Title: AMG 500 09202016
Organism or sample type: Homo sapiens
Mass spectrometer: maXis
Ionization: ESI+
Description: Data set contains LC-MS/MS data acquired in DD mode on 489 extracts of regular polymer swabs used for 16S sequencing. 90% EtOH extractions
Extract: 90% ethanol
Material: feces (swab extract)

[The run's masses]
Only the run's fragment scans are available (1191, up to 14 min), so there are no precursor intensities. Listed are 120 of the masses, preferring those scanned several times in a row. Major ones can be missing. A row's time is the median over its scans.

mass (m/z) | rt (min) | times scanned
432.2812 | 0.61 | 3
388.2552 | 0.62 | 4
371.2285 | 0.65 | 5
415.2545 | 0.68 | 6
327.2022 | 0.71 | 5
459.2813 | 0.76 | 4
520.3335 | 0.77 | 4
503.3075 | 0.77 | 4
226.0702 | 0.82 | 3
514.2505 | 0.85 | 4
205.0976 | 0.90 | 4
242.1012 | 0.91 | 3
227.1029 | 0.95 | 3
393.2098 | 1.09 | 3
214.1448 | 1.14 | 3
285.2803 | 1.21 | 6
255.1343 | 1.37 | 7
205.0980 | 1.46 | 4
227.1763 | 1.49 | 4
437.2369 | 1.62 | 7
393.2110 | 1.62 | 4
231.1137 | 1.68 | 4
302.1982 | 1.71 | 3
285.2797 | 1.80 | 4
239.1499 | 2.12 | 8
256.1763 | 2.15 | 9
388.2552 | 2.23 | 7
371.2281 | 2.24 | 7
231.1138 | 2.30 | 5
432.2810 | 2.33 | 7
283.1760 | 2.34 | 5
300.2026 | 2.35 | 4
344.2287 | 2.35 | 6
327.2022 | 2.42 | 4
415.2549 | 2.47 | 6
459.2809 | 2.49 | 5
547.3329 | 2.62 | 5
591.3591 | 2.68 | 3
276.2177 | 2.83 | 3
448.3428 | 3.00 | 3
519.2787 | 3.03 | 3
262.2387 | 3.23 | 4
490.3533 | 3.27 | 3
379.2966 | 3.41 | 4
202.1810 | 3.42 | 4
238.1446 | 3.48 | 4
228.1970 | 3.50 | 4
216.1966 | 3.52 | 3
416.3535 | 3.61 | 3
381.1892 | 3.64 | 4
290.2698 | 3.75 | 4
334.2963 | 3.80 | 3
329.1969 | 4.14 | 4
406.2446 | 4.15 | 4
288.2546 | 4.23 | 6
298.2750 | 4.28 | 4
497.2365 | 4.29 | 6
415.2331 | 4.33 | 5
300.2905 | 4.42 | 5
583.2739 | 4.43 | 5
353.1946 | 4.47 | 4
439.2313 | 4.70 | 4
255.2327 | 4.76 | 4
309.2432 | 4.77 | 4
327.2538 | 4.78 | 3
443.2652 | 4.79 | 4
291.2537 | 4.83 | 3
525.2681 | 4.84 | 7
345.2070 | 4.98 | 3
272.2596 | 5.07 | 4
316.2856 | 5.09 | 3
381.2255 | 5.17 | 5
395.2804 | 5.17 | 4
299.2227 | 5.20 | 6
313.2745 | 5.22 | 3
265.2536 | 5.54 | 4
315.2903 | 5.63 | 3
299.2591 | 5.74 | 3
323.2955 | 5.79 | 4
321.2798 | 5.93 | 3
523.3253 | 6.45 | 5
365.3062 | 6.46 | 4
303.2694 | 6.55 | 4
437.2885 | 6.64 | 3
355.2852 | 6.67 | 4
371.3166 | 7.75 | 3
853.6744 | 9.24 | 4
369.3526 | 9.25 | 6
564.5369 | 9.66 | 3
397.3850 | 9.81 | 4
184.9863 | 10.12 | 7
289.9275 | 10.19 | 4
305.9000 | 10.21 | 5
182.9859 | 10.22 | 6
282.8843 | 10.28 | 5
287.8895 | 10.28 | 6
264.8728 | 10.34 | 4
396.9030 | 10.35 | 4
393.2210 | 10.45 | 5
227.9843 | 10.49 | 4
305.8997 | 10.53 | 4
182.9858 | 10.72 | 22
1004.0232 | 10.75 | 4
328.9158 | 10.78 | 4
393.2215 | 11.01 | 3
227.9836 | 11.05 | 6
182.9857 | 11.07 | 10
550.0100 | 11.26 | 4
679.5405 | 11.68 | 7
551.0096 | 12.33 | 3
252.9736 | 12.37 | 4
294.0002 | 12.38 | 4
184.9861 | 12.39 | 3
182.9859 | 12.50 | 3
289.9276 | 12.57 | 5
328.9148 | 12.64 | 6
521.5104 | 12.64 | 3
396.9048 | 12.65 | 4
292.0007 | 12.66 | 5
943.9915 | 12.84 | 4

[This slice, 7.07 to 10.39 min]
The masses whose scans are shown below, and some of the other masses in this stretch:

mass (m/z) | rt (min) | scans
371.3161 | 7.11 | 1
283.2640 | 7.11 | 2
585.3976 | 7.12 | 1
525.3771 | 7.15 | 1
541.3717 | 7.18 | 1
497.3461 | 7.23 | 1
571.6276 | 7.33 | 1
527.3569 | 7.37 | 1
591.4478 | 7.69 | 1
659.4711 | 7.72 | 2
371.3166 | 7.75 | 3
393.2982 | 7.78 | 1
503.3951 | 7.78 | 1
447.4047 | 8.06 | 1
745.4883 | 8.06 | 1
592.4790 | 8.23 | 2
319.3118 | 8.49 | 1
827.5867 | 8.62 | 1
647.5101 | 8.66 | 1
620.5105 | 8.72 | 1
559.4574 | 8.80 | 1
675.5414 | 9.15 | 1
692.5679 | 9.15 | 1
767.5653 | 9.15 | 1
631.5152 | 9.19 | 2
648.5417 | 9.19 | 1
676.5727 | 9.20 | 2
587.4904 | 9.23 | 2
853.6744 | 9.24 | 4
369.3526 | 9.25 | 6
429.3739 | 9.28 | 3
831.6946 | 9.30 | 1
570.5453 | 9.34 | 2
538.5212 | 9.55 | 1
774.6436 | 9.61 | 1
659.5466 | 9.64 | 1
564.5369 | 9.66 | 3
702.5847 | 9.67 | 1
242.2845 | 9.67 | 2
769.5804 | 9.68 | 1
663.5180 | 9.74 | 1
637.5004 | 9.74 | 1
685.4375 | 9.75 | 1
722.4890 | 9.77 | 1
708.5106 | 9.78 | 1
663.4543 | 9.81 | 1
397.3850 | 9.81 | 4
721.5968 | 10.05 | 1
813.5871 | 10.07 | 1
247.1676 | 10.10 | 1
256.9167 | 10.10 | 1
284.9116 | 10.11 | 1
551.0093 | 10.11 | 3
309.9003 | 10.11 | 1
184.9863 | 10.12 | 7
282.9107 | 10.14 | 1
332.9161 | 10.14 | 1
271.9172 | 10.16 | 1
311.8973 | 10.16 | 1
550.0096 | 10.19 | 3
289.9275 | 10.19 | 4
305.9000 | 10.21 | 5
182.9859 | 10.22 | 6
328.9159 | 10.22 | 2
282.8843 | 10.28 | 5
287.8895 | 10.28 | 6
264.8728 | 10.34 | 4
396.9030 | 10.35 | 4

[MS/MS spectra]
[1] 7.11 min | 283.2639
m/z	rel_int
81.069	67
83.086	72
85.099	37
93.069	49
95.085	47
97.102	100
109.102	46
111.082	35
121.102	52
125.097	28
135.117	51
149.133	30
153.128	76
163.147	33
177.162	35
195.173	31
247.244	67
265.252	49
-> Small ions: 153.128 C10H17O+, 125.097 C8H13O+, 109.102 C8H13+, 97.102 C7H13+, 95.085 C7H11+, 83.086 C6H11+.

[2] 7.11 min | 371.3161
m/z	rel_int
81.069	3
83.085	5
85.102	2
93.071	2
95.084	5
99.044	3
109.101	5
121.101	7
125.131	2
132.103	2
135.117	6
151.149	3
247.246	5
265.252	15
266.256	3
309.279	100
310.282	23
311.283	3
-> [M+H]+ of C22H42O4; a weak lead is 2-(2-hydroxyethoxy)ethyl (Z)-octadec-9-enoate, CCCCCCCCC=CCCCCCCCC(=O)OCCOCCO or something close to it. (p = 0.55). Class: Fatty Acyls.
Peaks: 83.085: C6H11+; 109.101: C8H13+; 121.101: C9H13+; 135.117: C10H15+; 265.252: C18H33O+ (C4H10O3 lost); 309.279: C20H37O2+ (C2H6O2 lost)

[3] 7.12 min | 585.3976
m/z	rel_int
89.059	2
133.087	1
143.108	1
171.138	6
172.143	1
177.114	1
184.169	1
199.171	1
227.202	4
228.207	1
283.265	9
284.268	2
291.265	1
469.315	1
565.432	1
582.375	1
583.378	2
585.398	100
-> [M+Na]+ of C30H58O9; a weak lead is CCCCCCCCCCCCCCCCCC(=O)OCCOCCOCCOCCOCCOCC(=O)O or something close to it. A better scan would help confirm this. (p = 0.62).
Peaks: 89.059: C4H9O2+; 133.087: C6H13O3+; 171.138: C10H19O2+; 283.265: C18H35O2+; 291.265: C18H36NaO+; 469.315: C24H46NaO7+ (C6H12O2 lost); 585.398: precursor

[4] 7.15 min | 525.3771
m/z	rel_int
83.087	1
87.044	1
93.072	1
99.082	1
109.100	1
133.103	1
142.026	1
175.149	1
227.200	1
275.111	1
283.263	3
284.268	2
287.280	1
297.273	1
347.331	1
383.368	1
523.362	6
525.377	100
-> Composition C28H54NaO7+; not identified further. Another ion of the same compound would help confirm this.

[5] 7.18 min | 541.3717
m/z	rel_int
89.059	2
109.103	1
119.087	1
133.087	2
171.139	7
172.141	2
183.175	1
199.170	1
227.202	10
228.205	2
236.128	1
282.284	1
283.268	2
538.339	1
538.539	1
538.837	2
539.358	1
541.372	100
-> [M+Na]+ of C28H54O8; a weak lead is CCCCCCCCCCCCCCCCCC(=O)OCCOCCOCCOCCOCC(=O)O or something close to it. A better scan would help confirm this. (p = 0.69).
Peaks: 171.139: C10H19O2+; 183.175: C12H23O+; 199.170: C12H23O2+; 227.202: C14H27O2+; 541.372: precursor

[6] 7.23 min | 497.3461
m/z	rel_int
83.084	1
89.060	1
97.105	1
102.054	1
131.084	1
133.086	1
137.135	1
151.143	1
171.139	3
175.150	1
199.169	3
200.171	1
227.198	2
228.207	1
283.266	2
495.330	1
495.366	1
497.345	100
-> Composition C26H50NaO7+; not identified further. Another ion of the same compound would help confirm this.

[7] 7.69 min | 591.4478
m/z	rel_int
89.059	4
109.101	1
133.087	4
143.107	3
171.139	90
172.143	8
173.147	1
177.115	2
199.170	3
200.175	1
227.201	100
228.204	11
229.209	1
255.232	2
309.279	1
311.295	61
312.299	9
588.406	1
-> Likely CCCCCCCCCCCC(=O)OCCOCCOCCOCCOCCOCCOC(=O)CCCCCCC or a close isomer (C32H62O9, [M+H]+). (p = 0.71).
Peaks: 171.139: C10H19O2+; 227.201: C14H27O2+; 311.295: C20H39O2+

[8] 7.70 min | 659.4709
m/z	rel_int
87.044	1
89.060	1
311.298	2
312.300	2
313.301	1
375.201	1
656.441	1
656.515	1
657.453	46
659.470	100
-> Likely formula C34H68O10 ([M+Na]+, ion C34H68NaO10+).

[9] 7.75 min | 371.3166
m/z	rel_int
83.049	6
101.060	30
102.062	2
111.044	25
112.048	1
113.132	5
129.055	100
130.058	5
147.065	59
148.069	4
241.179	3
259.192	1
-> [M+H]+ of Di(2-ethylhexyl) adipate (C22H42O4); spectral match. CCCCC(CC)COC(=O)CCCCC(=O)OCC(CC)CCCC. (Lipids and lipid-like molecules / Fatty Acyls).
Peaks: 101.060: C5H9O2+; 111.044: C6H7O2+; 129.055: C6H9O3+; 147.065: C6H11O4+; 241.179: C14H25O3+ (piece *C(=O)CCCCC(=O)OCC(CC)CCCC)

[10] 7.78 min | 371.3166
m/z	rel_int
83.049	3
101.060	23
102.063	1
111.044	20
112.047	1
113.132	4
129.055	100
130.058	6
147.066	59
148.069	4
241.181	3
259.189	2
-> Level 2: Di(2-ethylhexyl) adipate | C22H42O4 | [M+H]+ | C(CCCC(=O)OCC(CC)CCCC)C(=O)OCC(CC)CCCC. Class: Fatty Acyls.
Peaks: 101.060: C5H9O2+; 111.044: C6H7O2+; 129.055: C6H9O3+; 147.066: C6H11O4+; 241.181: C14H25O3+ (piece *C(=O)CCCCC(=O)OCC(CC)CCCC)

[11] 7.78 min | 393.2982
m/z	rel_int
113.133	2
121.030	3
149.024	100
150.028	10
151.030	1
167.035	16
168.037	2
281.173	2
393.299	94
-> Appears at about the same time as scan 9, and the two masses fit one molecule, C22H42O4, as [M+H]+ there and [M+Na]+ here. That would make the ion C22H42NaO4+.

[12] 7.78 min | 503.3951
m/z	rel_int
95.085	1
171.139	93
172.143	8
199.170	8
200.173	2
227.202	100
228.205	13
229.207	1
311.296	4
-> [M+H]+ of C28H54O7; a weak lead is CCCCCCCCCCCC(=O)OCCOCCOCCOCCOC(=O)CCCCCCC or something close to it. (p = 0.67).
Peaks: 171.139: C10H19O2+; 199.170: C12H23O2+; 227.202: C14H27O2+

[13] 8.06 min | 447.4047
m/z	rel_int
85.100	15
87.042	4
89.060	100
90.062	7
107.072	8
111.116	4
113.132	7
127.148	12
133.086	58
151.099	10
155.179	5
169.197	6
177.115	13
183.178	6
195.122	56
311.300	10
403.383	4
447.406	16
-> Likely formula C26H54O5 ([M+H]+, ion C26H55O5+). (p = 0.93).
Peaks: 85.100: C6H13+; 111.116: C8H15+; 113.132: C8H17+; 127.148: C9H19+; 155.179: C11H23+; 195.122: C8H19O5+; 447.406: precursor
Ranked candidates for C26H54O5 [M+H]+: 2-[2-[2-(2-octadecoxyethoxy)ethoxy]ethoxy]ethanol, CCCCCCCCCCCCCCCCCCOCCOCCOCCOCCO, p=0.49; other, p=0.51

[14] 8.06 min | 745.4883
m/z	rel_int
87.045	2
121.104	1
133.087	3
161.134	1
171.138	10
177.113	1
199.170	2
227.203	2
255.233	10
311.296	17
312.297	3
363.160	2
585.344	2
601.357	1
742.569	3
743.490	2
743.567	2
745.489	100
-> Small ions: 171.138 C10H19O2+, 133.087 C6H13O3+, 87.045 C4H7O2+. Possible markers: 133.087 (polyethylene glycol unit). Ranked ion formulas (unconfirmed): C43H69O10+ 0.19.

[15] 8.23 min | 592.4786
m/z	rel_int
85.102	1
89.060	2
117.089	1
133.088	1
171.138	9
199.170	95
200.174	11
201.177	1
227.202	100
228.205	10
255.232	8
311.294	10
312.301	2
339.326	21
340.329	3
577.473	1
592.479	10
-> Likely formula C32H62O8 ([M+NH4]+, ion C32H66NO8+). A better scan would help confirm this. (p = 0.79).
Peaks: 171.138: C10H19O2+; 199.170: C12H23O2+; 227.202: C14H27O2+; 255.232: C16H31O2+; 311.294: C20H39O2+; 339.326: C22H43O2+; 592.479: precursor
Ranked candidates for C32H62O8 [M+NH4]+: CCCCCCCCCCCCCC(=O)OCCOCCOCCOCCOCCOC(=O)CCCCCCC (in silico), p=0.15; CCCCCCCCCCCC(=O)OCCOCCOCCOCCOCCOC(=O)CCCCCCCCC, p=0.03; other, p=0.82

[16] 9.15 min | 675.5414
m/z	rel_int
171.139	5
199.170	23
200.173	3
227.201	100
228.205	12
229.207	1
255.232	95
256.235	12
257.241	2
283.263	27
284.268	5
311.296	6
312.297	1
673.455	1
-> Composition C38H75O9+; not identified further. Another ion of the same compound would help confirm this. (p = 0.90).
Peaks: 171.139: C10H19O2+; 199.170: C12H23O2+; 227.201: C14H27O2+; 255.232: C16H31O2+; 283.263: C18H35O2+; 311.296: C20H39O2+

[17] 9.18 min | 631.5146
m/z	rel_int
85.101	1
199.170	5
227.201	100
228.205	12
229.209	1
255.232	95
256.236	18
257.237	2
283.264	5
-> Tentative composition C40H69O5+. What was isolated is the M+2 isotope of that ion. (p = 0.63)

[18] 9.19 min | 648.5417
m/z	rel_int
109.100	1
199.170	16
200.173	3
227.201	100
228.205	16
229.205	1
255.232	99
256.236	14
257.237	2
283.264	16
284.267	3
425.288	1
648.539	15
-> Ranked ion formulas (unconfirmed): C36H74NO8+ 0.63. If C36H74NO8+: assigned product ions: 283.264 C18H35O2+, 255.232 C16H31O2+, 227.201 C14H27O2+, 199.170 C12H23O2+.

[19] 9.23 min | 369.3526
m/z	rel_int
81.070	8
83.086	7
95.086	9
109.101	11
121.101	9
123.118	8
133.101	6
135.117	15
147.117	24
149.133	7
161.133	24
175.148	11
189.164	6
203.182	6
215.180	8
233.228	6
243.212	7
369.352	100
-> Composition C27H45+; not identified further. (p = 1.00). Class: Steroids and steroid derivatives.
Peaks: 81.070: C6H9+; 83.086: C6H11+; 95.086: C7H11+; 109.101: C8H13+; 121.101: C9H13+; 123.118: C9H15+; 133.101: C10H13+; 135.117: C10H15+; 147.117: C11H15+; 149.133: C11H17+; 161.133: C12H17+; 175.148: C13H19+ (C14H26 lost); 189.164: C14H21+ (C13H24 lost); 215.180: C16H23+ (C11H22 lost); 233.228: C17H29+ (C10H16 lost); 243.212: C18H27+ (C9H18 lost); 369.352: precursor

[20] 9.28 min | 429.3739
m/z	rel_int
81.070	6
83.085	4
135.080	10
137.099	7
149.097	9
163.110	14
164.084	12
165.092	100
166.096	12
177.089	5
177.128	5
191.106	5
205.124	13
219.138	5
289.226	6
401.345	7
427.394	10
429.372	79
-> Composition C29H49O2+; not identified further. (p = 0.99).
Peaks: 81.070: C6H9+; 83.085: C6H11+; 135.080: C9H11O+; 149.097: C10H13O+; 164.084: C10H12O2+•; 165.092: C10H13O2+; 177.128: C12H17O+; 191.106: C12H15O2+; 219.138: C14H19O2+; 429.372: precursor

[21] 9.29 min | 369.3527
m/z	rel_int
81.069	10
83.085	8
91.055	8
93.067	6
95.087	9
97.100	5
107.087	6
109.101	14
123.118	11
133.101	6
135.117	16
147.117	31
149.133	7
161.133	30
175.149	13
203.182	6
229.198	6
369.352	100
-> Composition C27H45+; not identified further. May be an in-source fragment. (p = 1.00).
Peaks: 81.069: C6H9+; 83.085: C6H11+; 91.055: C7H7+; 95.087: C7H11+; 97.100: C7H13+; 109.101: C8H13+; 133.101: C10H13+; 135.117: C10H15+; 147.117: C11H15+; 149.133: C11H17+; 161.133: C12H17+; 175.149: C13H19+ (C14H26 lost); 369.352: precursor

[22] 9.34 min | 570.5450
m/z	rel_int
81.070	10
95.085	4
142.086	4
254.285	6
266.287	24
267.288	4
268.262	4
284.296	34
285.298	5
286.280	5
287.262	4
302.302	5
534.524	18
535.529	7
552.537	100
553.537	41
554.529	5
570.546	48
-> A weak lead: Cer 35:0;O3, C35H71NO4, [M+H]+. (p = 0.51).
Peaks: 81.070: C6H9+; 95.085: C7H11+; 254.285: C17H36N+; 284.296: C18H38NO+; 534.524: C35H68NO2+ (2 H2O lost); 552.537: C35H70NO3+ (H2O lost); 570.546: precursor

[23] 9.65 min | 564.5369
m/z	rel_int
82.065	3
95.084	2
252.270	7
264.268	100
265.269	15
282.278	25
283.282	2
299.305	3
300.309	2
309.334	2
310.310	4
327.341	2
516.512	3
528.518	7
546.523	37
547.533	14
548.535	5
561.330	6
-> Fragments are those of a ceramide. Mass fits Cer 18:1;O2/18:1, C36H69NO3, as [M+H]+.
Peaks: 252.270: C17H34N+; 264.268: C18H34N+; 282.278: C18H36NO+; 310.310: C20H40NO+; 546.523: C36H68NO2+ (H2O lost)

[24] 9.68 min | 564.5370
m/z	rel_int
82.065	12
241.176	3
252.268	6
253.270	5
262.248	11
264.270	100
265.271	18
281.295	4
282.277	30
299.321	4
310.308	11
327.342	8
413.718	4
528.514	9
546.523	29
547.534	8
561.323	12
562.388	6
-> Lipid: Cer 18:1;O2/18:1 (C36H69NO3, [M+H]+).
Peaks: 82.065: C5H8N+; 252.268: C17H34N+; 264.270: C18H34N+; 528.514: C36H66NO+ (2 H2O lost); 546.523: C36H68NO2+ (H2O lost)

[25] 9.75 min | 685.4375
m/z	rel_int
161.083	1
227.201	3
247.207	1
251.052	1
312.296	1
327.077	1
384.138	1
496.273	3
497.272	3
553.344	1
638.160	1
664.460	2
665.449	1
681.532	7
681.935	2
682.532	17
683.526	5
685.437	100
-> Tentative composition C42H63NaO4P+. Another ion of the same compound would help confirm this.

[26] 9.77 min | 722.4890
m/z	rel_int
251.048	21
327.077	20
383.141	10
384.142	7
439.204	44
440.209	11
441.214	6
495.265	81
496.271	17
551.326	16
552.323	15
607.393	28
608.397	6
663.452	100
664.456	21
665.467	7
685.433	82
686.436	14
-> Tentative composition C44H69NO5P+. (p = 0.58).
Peaks: 251.048: C12H12O4P+; 327.077: C18H16O4P+; 383.141: C22H24O4P+; 439.204: C26H32O4P+; 495.265: C30H40O4P+; 552.323: C33H47NO4P+ (C11H22O lost); 607.393: C38H56O4P+ (C6H13NO lost); 663.452: C42H64O4P+ (C2H5NO lost); 665.467: C42H66O4P+ (C2H3NO lost)

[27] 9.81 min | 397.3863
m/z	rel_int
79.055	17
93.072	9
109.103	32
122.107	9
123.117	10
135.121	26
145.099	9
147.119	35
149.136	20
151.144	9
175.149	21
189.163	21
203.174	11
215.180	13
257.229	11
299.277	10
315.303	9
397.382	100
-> Small ions: 123.117 C9H15+, 79.055 C6H7+.

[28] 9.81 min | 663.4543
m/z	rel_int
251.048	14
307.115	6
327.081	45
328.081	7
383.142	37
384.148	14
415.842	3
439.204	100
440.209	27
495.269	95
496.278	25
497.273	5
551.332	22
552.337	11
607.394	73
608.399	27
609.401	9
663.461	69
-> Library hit: Tris(2,4-di-tert-butylphenyl)phosphate; C42H63O4P; [M+H]+; CC(C)(C)c1ccc(OP(=O)(Oc2ccc(C(C)(C)C)cc2C(C)(C)C)Oc2ccc(C(C)(C)C)cc2C(C)(C)C)c(C(C)(C)C)c1. Compound class: Organic acids and derivatives / Organic phosphoric acids and derivatives.
Peaks: 383.142: C22H24O4P+; 439.204: C26H32O4P+; 495.269: C30H40O4P+ (C12H24 lost); 607.394: C38H56O4P+ (C4H8 lost); 663.461: precursor

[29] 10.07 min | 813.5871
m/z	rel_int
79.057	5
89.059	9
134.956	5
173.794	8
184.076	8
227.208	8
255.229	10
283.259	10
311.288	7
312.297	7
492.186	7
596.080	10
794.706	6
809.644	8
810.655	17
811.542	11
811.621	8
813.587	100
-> Small ions: 89.059 C4H9O2+. Possible markers: 89.059 (polyethylene glycol unit).

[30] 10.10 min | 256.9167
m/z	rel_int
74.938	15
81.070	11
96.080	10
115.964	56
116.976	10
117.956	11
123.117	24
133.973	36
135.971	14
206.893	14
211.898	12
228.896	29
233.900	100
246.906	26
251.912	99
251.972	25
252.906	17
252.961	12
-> Reads as inorganic or metal-containing ion. (p = 0.65)

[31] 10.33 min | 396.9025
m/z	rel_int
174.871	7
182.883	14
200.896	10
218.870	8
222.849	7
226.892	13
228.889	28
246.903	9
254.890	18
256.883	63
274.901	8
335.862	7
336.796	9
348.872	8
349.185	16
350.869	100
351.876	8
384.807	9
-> Reads as inorganic or metal-containing ion. (p = 0.65)

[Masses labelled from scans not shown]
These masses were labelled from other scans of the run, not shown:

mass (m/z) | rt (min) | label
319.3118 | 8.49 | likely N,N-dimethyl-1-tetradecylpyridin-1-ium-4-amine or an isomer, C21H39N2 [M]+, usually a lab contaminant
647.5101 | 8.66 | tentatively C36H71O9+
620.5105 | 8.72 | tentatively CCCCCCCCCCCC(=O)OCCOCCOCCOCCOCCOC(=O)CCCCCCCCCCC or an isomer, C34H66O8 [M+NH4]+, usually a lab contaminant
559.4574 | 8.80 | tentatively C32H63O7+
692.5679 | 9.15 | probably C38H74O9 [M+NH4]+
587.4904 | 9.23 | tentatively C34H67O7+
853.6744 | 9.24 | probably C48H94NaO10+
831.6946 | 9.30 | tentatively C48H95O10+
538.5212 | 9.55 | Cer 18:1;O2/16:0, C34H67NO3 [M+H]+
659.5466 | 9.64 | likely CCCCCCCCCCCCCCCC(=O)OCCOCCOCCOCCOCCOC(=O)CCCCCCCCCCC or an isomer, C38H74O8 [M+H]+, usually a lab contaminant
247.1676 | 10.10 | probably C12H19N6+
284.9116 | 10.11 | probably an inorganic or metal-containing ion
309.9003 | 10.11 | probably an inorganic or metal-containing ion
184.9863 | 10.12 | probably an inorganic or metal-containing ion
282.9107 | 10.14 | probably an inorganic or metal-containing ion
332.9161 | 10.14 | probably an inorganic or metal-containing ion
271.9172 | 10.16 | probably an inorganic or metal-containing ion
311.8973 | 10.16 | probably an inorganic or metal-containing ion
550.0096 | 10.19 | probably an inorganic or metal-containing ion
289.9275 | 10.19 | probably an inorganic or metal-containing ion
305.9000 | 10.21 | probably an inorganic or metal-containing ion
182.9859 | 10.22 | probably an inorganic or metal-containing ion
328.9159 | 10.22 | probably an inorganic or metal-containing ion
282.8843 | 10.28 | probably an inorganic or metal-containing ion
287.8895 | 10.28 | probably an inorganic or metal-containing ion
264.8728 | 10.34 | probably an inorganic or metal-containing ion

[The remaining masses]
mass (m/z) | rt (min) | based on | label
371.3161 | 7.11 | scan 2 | tentatively 2-(2-hydroxyethoxy)ethyl (Z)-octadec-9-enoate or an isomer, C22H42O4 [M+H]+, usually a lab contaminant
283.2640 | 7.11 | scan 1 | no label
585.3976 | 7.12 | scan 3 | tentatively CCCCCCCCCCCCCCCCCC(=O)OCCOCCOCCOCCOCCOCC(=O)O or an isomer, C30H58O9 [M+Na]+, usually a lab contaminant
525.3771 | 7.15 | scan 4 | probably C28H54NaO7+
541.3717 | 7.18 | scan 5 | tentatively CCCCCCCCCCCCCCCCCC(=O)OCCOCCOCCOCCOCC(=O)O or an isomer, C28H54O8 [M+Na]+, usually a lab contaminant
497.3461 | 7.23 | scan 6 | probably C26H50NaO7+
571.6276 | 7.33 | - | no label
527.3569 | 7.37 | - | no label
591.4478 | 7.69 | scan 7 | likely CCCCCCCCCCCC(=O)OCCOCCOCCOCCOCCOCCOC(=O)CCCCCCC or an isomer, C32H62O9 [M+H]+, usually a lab contaminant
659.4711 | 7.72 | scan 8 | probably C34H68O10 [M+Na]+
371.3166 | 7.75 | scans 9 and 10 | putatively Di(2-ethylhexyl) adipate, C22H42O4 [M+H]+, usually a lab contaminant
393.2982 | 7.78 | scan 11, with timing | probably [M+Na]+ of the molecule that gives 371.3166 (putatively Di(2-ethylhexyl) adipate), usually a lab contaminant
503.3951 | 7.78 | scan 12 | tentatively CCCCCCCCCCCC(=O)OCCOCCOCCOCCOC(=O)CCCCCCC or an isomer, C28H54O7 [M+H]+, usually a lab contaminant
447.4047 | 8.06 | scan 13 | probably C26H54O5 [M+H]+
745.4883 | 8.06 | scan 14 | no label
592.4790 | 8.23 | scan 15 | probably C32H62O8 [M+NH4]+
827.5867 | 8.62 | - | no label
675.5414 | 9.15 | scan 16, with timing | probably [M+H]+ of the molecule that gives 692.5679 (C38H74O9)
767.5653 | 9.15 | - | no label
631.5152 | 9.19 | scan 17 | perhaps an isotope peak of C40H69O5+
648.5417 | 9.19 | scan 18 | no label
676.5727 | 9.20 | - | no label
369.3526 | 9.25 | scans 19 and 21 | C27H45+
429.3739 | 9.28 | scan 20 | C29H49O2+
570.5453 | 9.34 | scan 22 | tentatively Cer 35:0;O3, C35H71NO4 [M+H]+
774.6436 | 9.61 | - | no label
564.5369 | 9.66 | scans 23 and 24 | Cer 18:1;O2/18:1, C36H69NO3 [M+H]+
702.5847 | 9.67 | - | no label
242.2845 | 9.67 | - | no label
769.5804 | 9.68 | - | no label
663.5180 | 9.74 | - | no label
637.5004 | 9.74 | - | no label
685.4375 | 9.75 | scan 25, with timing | probably [M+Na]+ of the molecule that gives 663.4543 (putatively Tris(2,4-di-tert-butylphenyl)phosphate), usually a lab contaminant
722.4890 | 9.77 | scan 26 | tentatively C44H69NO5P+
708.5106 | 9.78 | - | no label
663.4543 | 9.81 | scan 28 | putatively Tris(2,4-di-tert-butylphenyl)phosphate, C42H63O4P [M+H]+, usually a lab contaminant
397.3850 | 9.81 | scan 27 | no label
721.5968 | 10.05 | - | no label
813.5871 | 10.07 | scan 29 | no label
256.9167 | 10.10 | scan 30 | probably an inorganic or metal-containing ion
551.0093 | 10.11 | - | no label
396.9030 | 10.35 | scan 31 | probably an inorganic or metal-containing ion

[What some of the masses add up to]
- At 7.75 min, 2 masses probably come from one molecule, putatively Di(2-ethylhexyl) adipate (C22H42O4), usually a lab contaminant: 371.3166 [M+H]+ and 393.2982 [M+Na]+.
- At 9.15 min, 2 masses probably come from one molecule, C38H74O9: 692.5679 [M+NH4]+ and 675.5414 [M+H]+.
- At 9.81 min, 2 masses probably come from one molecule, putatively Tris(2,4-di-tert-butylphenyl)phosphate (C42H63O4P), usually a lab contaminant: 663.4543 [M+H]+ and 685.4375 [M+Na]+.